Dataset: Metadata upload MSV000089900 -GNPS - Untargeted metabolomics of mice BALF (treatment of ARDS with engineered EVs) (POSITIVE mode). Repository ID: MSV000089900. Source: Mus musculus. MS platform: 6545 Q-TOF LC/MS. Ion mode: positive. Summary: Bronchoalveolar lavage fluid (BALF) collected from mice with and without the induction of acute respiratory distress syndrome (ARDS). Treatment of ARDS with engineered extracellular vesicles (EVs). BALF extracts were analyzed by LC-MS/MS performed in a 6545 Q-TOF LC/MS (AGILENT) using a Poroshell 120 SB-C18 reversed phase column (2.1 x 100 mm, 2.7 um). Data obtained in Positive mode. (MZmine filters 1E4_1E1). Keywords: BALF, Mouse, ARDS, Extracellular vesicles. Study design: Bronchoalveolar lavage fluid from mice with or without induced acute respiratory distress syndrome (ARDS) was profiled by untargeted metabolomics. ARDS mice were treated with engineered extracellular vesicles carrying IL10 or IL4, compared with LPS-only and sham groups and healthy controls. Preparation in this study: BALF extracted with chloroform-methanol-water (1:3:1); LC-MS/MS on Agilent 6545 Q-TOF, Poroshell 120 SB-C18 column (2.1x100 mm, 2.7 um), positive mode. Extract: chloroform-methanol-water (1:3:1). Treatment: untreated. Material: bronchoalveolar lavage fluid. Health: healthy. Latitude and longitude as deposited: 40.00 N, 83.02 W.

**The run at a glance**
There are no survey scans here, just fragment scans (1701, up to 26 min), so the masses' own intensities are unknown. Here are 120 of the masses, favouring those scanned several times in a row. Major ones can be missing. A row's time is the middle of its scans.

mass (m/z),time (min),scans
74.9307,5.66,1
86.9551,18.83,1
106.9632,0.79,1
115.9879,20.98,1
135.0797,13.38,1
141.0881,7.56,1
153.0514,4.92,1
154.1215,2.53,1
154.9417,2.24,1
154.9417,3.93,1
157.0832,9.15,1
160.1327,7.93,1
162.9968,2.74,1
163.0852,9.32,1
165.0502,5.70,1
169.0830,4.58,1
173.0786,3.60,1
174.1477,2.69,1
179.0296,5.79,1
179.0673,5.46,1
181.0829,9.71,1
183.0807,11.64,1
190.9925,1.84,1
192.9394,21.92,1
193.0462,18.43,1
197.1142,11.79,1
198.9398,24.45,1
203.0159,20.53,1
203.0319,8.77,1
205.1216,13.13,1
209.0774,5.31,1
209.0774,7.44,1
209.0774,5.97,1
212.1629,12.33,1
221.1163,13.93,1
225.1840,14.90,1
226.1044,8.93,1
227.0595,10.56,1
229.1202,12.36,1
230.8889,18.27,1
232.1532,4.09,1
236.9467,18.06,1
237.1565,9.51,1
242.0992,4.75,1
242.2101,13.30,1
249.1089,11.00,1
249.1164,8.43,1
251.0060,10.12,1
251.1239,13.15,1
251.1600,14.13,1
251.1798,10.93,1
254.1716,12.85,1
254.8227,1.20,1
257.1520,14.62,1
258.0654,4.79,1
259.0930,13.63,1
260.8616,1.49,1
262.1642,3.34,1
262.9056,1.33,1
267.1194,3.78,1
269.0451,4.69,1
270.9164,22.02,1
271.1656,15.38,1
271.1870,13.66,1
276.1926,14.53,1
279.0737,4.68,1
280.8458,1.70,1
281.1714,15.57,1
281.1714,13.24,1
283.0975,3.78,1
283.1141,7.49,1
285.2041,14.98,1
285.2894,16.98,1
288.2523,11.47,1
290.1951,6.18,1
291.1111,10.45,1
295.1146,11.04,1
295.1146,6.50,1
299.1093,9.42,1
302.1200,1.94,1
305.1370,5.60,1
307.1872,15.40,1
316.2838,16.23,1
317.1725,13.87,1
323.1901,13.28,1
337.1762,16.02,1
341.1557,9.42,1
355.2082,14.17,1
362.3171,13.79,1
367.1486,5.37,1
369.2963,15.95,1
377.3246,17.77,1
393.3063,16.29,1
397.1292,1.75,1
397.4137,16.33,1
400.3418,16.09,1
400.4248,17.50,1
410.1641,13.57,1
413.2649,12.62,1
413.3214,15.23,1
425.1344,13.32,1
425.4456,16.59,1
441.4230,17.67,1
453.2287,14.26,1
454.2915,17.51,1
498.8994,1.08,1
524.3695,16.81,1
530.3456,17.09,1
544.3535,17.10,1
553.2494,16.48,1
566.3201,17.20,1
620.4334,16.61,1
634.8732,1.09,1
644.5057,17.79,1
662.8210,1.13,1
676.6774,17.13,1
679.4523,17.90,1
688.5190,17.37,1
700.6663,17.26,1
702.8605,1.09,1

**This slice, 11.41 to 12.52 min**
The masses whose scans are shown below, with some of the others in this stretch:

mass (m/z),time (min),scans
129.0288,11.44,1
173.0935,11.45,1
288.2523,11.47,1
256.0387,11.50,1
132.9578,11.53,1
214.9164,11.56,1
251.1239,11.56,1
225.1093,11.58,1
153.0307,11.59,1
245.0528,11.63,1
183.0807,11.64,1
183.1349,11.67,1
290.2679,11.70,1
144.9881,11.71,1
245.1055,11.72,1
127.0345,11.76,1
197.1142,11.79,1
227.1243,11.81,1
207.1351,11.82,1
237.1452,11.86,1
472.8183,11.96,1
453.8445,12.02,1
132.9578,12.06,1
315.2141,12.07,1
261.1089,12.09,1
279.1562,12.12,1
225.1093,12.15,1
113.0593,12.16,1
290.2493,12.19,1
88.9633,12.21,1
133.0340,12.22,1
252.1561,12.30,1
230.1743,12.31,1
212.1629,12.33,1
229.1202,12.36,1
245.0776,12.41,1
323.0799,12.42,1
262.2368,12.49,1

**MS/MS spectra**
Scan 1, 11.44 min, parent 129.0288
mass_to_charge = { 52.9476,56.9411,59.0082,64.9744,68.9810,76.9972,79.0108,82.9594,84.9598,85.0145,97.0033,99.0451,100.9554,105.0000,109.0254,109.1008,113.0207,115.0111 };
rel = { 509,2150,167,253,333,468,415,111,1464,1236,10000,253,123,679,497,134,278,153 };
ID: Losses from the precursor: CH4O to 97.0033. Formula candidates: C4H5N2O3+, score 0.47. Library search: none.

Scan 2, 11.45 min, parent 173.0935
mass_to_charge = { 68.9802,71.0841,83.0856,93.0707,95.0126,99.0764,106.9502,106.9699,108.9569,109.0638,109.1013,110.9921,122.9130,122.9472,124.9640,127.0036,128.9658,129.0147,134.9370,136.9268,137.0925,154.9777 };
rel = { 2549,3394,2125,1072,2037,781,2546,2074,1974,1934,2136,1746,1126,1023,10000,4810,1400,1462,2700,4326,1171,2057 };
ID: Ion formula probably C10H14NaO+. This ion alone may not settle the call. Some main peaks are unassigned, so the spectrum may be mixed.

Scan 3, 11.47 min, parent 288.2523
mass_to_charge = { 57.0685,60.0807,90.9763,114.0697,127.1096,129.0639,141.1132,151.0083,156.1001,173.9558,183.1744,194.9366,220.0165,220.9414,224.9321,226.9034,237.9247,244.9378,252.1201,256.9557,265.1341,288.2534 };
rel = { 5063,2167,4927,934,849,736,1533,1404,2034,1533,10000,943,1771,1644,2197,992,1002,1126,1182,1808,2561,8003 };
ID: Ion formula C16H34NO3+; adduct and structure open.

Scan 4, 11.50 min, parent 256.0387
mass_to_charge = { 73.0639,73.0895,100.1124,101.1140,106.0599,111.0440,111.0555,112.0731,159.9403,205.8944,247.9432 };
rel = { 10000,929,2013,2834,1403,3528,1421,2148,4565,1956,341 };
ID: No formula scored well. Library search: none.

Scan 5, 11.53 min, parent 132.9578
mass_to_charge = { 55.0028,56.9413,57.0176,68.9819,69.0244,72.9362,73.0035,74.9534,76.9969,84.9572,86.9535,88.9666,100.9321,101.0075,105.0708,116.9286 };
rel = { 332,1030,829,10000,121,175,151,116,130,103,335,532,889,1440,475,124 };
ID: Likely inorganic or metal-containing ion.

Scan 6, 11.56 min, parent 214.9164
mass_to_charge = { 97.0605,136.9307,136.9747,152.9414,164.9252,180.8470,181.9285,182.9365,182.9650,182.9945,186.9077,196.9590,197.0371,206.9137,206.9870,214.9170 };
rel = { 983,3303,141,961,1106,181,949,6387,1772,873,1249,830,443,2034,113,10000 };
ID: Likely inorganic or metal-containing ion.

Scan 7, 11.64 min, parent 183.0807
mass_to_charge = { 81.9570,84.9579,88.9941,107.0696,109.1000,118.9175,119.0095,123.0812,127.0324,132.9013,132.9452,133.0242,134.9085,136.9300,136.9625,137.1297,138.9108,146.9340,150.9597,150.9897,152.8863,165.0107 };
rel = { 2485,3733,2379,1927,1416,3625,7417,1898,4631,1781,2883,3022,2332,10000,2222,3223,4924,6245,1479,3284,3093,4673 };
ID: No formula scored well. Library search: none.

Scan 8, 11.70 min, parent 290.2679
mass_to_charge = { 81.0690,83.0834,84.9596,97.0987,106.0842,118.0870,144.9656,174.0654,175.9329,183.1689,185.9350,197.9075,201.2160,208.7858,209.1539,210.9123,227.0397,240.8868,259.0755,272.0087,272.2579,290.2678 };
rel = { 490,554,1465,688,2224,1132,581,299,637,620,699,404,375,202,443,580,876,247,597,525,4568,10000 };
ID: Ion formula probably C16H36NO3+.

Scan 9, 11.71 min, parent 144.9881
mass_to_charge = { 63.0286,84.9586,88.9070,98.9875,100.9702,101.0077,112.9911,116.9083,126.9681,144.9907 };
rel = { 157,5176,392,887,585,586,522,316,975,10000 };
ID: Likely inorganic or metal-containing ion.

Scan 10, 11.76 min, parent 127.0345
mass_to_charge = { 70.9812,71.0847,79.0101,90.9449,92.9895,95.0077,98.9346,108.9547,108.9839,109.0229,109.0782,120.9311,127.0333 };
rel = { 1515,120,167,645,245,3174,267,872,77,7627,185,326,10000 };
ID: Losses from the precursor: H2O to 109.0229, CH4O to 95.0077. No formula scored well. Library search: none.

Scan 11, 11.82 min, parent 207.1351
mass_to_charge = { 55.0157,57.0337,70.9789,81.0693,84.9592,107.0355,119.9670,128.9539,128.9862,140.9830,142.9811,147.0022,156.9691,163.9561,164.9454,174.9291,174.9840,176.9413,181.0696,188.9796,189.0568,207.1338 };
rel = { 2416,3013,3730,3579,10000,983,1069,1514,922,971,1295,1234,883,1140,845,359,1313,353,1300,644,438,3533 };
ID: No formula scored well. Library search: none.

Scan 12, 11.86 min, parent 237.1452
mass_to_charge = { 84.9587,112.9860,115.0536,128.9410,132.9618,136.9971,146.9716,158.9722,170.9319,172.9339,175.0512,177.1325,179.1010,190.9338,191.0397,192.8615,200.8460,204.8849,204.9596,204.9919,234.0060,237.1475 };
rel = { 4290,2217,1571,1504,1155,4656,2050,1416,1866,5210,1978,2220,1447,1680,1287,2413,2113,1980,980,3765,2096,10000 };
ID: No formula scored well. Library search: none.

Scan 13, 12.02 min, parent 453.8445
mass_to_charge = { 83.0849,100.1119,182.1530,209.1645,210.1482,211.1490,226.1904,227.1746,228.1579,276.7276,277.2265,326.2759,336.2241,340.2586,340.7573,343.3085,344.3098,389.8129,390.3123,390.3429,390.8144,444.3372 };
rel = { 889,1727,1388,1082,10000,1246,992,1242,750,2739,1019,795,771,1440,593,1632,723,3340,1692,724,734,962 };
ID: No formula scored well. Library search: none.

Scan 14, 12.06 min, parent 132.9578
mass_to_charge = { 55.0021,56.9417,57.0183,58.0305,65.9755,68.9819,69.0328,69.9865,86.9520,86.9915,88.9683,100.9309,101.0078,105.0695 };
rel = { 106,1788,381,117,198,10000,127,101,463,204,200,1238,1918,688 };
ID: Likely inorganic or metal-containing ion.

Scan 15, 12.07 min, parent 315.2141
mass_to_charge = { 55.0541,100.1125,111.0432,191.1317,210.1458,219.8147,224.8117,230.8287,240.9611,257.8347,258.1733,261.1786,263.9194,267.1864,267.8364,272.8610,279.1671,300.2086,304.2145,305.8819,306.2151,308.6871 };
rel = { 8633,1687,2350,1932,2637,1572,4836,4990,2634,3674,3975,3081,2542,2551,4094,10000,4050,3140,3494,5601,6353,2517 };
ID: No formula scored well. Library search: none.

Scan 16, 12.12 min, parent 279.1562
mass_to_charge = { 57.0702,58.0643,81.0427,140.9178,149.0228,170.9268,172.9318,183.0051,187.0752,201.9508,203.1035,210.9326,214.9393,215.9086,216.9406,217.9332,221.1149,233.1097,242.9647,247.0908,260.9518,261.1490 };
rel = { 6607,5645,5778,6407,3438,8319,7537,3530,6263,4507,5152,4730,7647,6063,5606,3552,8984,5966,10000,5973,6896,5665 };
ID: No formula scored well. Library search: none.

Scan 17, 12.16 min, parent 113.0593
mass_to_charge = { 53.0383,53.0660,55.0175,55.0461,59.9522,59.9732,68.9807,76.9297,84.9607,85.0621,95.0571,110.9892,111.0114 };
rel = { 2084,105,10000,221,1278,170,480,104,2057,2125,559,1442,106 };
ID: Ion formula C6H9O2+; adduct and structure open.
Assigned peaks:
  55.0175: C3H3O+
  53.0383: C4H5+

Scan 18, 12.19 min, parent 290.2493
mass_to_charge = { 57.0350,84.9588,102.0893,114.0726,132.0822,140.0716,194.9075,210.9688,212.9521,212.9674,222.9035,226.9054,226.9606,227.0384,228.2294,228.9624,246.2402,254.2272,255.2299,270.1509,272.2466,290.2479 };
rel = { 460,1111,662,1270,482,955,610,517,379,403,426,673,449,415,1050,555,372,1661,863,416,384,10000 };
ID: Losses from the precursor: 2 H2O to 254.2272. No formula scored well. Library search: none.

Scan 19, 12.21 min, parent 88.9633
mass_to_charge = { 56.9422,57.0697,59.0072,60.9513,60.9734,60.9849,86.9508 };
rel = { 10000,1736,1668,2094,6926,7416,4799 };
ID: Likely inorganic or metal-containing ion.

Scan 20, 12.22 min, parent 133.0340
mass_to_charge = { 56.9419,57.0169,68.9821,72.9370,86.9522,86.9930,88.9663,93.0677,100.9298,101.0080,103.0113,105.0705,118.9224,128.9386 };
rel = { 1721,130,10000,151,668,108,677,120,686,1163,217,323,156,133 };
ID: Probably not a sample metabolite as such: magnesium adduct ion, MgC3H9O4+.

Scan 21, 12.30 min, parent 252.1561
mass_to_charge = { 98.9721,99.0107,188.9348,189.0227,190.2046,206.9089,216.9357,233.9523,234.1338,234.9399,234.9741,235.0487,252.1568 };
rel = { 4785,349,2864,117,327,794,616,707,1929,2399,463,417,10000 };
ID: Ion formula C12H23NNaO3+; adduct and structure open. This ion alone may not settle the call. Some main peaks are unassigned, so the spectrum may be mixed.

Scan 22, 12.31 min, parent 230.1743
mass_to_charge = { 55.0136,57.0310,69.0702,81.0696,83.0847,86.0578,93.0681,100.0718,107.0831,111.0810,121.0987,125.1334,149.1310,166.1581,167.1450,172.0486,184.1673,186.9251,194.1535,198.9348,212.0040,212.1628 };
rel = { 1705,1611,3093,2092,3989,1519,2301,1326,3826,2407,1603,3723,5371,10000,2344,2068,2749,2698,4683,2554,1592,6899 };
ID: Ion formula C12H24NO3+; adduct and structure open. A better scan would help confirm this.

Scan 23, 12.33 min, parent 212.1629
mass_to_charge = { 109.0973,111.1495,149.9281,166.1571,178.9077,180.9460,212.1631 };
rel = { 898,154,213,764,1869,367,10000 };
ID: Ion formula C12H22NO2+; adduct and structure open. A better scan would help confirm this.

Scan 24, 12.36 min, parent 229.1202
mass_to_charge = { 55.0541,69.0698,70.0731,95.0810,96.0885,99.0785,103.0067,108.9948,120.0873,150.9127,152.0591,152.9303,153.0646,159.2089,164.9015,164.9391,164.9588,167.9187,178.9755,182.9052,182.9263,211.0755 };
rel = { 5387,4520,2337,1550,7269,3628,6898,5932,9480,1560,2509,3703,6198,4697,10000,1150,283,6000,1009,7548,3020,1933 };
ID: No formula scored well. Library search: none.

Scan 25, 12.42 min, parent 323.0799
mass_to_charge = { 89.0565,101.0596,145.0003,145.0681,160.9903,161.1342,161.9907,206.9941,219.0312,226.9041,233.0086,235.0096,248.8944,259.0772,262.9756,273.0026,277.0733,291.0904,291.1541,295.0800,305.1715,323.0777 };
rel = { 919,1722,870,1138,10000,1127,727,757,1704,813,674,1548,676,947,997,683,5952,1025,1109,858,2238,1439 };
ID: Losses from the precursor: CH2O2 to 277.0733. No formula scored well. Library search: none.

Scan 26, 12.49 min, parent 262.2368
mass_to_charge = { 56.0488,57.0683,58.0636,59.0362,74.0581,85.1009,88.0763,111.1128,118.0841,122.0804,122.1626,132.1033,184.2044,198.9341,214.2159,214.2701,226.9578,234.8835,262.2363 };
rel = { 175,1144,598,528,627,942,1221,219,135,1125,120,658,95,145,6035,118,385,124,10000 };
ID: Tentatively N,N-bis(2-hydroxyethyl)decan-1-amine oxide, CCCCCCCCCC[N+]([O-])(CCO)CCO or a related isomer (C14H31NO3, [M+H]+).
Assigned peaks:
  262.2363: C14H32NO3+ (precursor)
  214.2159: C13H28NO+
  122.0804: C4H12NO3+
  88.0763: C4H10NO+
  85.1009: C6H13+

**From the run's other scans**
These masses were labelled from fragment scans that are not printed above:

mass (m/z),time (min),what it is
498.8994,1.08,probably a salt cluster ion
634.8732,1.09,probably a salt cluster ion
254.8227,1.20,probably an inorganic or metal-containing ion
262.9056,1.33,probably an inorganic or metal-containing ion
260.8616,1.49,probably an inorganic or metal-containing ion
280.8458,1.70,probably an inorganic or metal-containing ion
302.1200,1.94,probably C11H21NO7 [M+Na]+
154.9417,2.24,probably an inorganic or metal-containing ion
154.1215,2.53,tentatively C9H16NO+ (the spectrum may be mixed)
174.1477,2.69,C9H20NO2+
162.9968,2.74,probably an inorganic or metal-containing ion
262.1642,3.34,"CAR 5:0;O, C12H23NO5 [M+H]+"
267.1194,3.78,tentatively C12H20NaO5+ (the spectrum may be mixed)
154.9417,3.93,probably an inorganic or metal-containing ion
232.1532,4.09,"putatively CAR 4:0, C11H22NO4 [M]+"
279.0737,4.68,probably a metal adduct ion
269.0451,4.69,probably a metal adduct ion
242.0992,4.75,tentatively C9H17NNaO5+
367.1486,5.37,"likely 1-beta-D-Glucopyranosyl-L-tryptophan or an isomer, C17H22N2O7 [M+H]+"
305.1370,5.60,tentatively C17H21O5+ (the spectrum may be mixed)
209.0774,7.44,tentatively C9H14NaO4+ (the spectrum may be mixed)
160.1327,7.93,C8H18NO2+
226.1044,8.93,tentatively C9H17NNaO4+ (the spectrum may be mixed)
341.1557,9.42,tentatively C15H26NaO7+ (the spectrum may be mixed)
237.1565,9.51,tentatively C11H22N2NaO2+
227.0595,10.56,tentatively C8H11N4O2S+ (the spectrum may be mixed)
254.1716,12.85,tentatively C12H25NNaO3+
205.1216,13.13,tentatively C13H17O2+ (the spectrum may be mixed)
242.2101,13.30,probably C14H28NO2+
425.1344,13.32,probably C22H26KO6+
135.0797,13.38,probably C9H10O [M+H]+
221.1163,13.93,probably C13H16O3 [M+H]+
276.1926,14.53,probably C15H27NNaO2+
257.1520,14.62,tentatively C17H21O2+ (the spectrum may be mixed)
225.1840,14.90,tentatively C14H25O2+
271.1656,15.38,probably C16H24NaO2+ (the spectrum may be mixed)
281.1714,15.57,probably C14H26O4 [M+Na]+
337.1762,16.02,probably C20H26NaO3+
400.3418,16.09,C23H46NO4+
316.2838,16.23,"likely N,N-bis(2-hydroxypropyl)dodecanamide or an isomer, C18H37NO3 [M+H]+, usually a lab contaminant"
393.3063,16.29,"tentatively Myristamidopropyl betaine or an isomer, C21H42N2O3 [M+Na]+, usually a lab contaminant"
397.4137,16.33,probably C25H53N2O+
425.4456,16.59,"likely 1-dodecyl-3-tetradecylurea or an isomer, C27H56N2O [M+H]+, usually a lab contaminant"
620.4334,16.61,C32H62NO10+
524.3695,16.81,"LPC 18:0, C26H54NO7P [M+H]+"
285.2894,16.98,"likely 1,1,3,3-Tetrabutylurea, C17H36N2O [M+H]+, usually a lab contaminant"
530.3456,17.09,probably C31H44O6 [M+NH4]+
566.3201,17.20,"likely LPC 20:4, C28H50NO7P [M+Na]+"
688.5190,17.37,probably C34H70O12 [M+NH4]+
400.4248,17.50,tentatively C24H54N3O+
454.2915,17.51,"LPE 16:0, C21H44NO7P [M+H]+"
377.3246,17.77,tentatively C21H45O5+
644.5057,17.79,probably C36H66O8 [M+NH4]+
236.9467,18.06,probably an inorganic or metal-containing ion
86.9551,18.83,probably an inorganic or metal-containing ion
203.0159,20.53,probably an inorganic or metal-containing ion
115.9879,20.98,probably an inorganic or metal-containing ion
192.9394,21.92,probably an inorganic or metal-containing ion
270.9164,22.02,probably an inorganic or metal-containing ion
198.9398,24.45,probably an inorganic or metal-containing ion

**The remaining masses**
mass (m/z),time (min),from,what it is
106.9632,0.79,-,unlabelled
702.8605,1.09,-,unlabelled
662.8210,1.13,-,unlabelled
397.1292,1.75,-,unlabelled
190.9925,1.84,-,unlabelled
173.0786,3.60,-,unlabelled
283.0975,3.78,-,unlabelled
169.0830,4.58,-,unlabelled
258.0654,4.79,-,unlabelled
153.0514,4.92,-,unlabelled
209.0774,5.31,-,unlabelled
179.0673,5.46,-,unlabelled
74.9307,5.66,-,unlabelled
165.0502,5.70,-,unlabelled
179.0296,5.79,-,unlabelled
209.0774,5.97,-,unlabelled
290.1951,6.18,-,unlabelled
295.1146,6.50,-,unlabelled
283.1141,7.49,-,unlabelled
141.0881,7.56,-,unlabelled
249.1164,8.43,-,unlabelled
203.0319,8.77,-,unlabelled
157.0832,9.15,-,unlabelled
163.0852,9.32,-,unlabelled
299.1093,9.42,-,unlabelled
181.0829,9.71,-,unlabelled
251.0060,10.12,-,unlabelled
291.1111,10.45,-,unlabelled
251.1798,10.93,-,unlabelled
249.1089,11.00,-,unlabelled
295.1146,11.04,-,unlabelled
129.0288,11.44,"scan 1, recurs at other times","unlabelled (perhaps background, or a peak's tail)"
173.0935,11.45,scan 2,tentatively C10H14NaO+ (the spectrum may be mixed)
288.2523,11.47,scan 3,probably C16H34NO3+
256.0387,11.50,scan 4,unlabelled
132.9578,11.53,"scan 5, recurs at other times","probably an inorganic or metal-containing ion (perhaps background, or a peak's tail)"
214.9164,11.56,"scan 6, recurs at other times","probably an inorganic or metal-containing ion (perhaps background, or a peak's tail)"
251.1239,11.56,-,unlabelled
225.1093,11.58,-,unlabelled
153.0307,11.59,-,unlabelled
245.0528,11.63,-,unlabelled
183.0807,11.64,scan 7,unlabelled
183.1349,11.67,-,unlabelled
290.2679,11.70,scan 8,tentatively C16H36NO3+
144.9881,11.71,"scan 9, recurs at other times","probably an inorganic or metal-containing ion (perhaps background, or a peak's tail)"
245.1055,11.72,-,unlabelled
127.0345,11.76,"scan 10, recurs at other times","unlabelled (perhaps background, or a peak's tail)"
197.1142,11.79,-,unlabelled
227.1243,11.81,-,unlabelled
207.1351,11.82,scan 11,unlabelled
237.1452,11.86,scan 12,unlabelled
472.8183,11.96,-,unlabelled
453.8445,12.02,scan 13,unlabelled
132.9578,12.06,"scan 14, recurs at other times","probably an inorganic or metal-containing ion (perhaps background, or a peak's tail)"
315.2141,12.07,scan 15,unlabelled
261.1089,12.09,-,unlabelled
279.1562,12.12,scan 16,unlabelled
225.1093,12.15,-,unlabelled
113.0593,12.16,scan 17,C6H9O2+
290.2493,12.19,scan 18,unlabelled
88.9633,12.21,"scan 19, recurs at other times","probably an inorganic or metal-containing ion (perhaps background, or a peak's tail)"
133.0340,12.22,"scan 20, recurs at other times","probably a magnesium adduct ion (perhaps background, or a peak's tail)"
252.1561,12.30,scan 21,probably C12H23NNaO3+ (the spectrum may be mixed)
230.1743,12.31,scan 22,probably C12H24NO3+
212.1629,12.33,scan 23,probably C12H22NO2+
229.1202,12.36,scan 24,unlabelled
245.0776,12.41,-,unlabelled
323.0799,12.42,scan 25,unlabelled
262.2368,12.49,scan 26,"tentatively N,N-bis(2-hydroxyethyl)decan-1-amine oxide or an isomer, C14H31NO3 [M+H]+, usually a lab contaminant"
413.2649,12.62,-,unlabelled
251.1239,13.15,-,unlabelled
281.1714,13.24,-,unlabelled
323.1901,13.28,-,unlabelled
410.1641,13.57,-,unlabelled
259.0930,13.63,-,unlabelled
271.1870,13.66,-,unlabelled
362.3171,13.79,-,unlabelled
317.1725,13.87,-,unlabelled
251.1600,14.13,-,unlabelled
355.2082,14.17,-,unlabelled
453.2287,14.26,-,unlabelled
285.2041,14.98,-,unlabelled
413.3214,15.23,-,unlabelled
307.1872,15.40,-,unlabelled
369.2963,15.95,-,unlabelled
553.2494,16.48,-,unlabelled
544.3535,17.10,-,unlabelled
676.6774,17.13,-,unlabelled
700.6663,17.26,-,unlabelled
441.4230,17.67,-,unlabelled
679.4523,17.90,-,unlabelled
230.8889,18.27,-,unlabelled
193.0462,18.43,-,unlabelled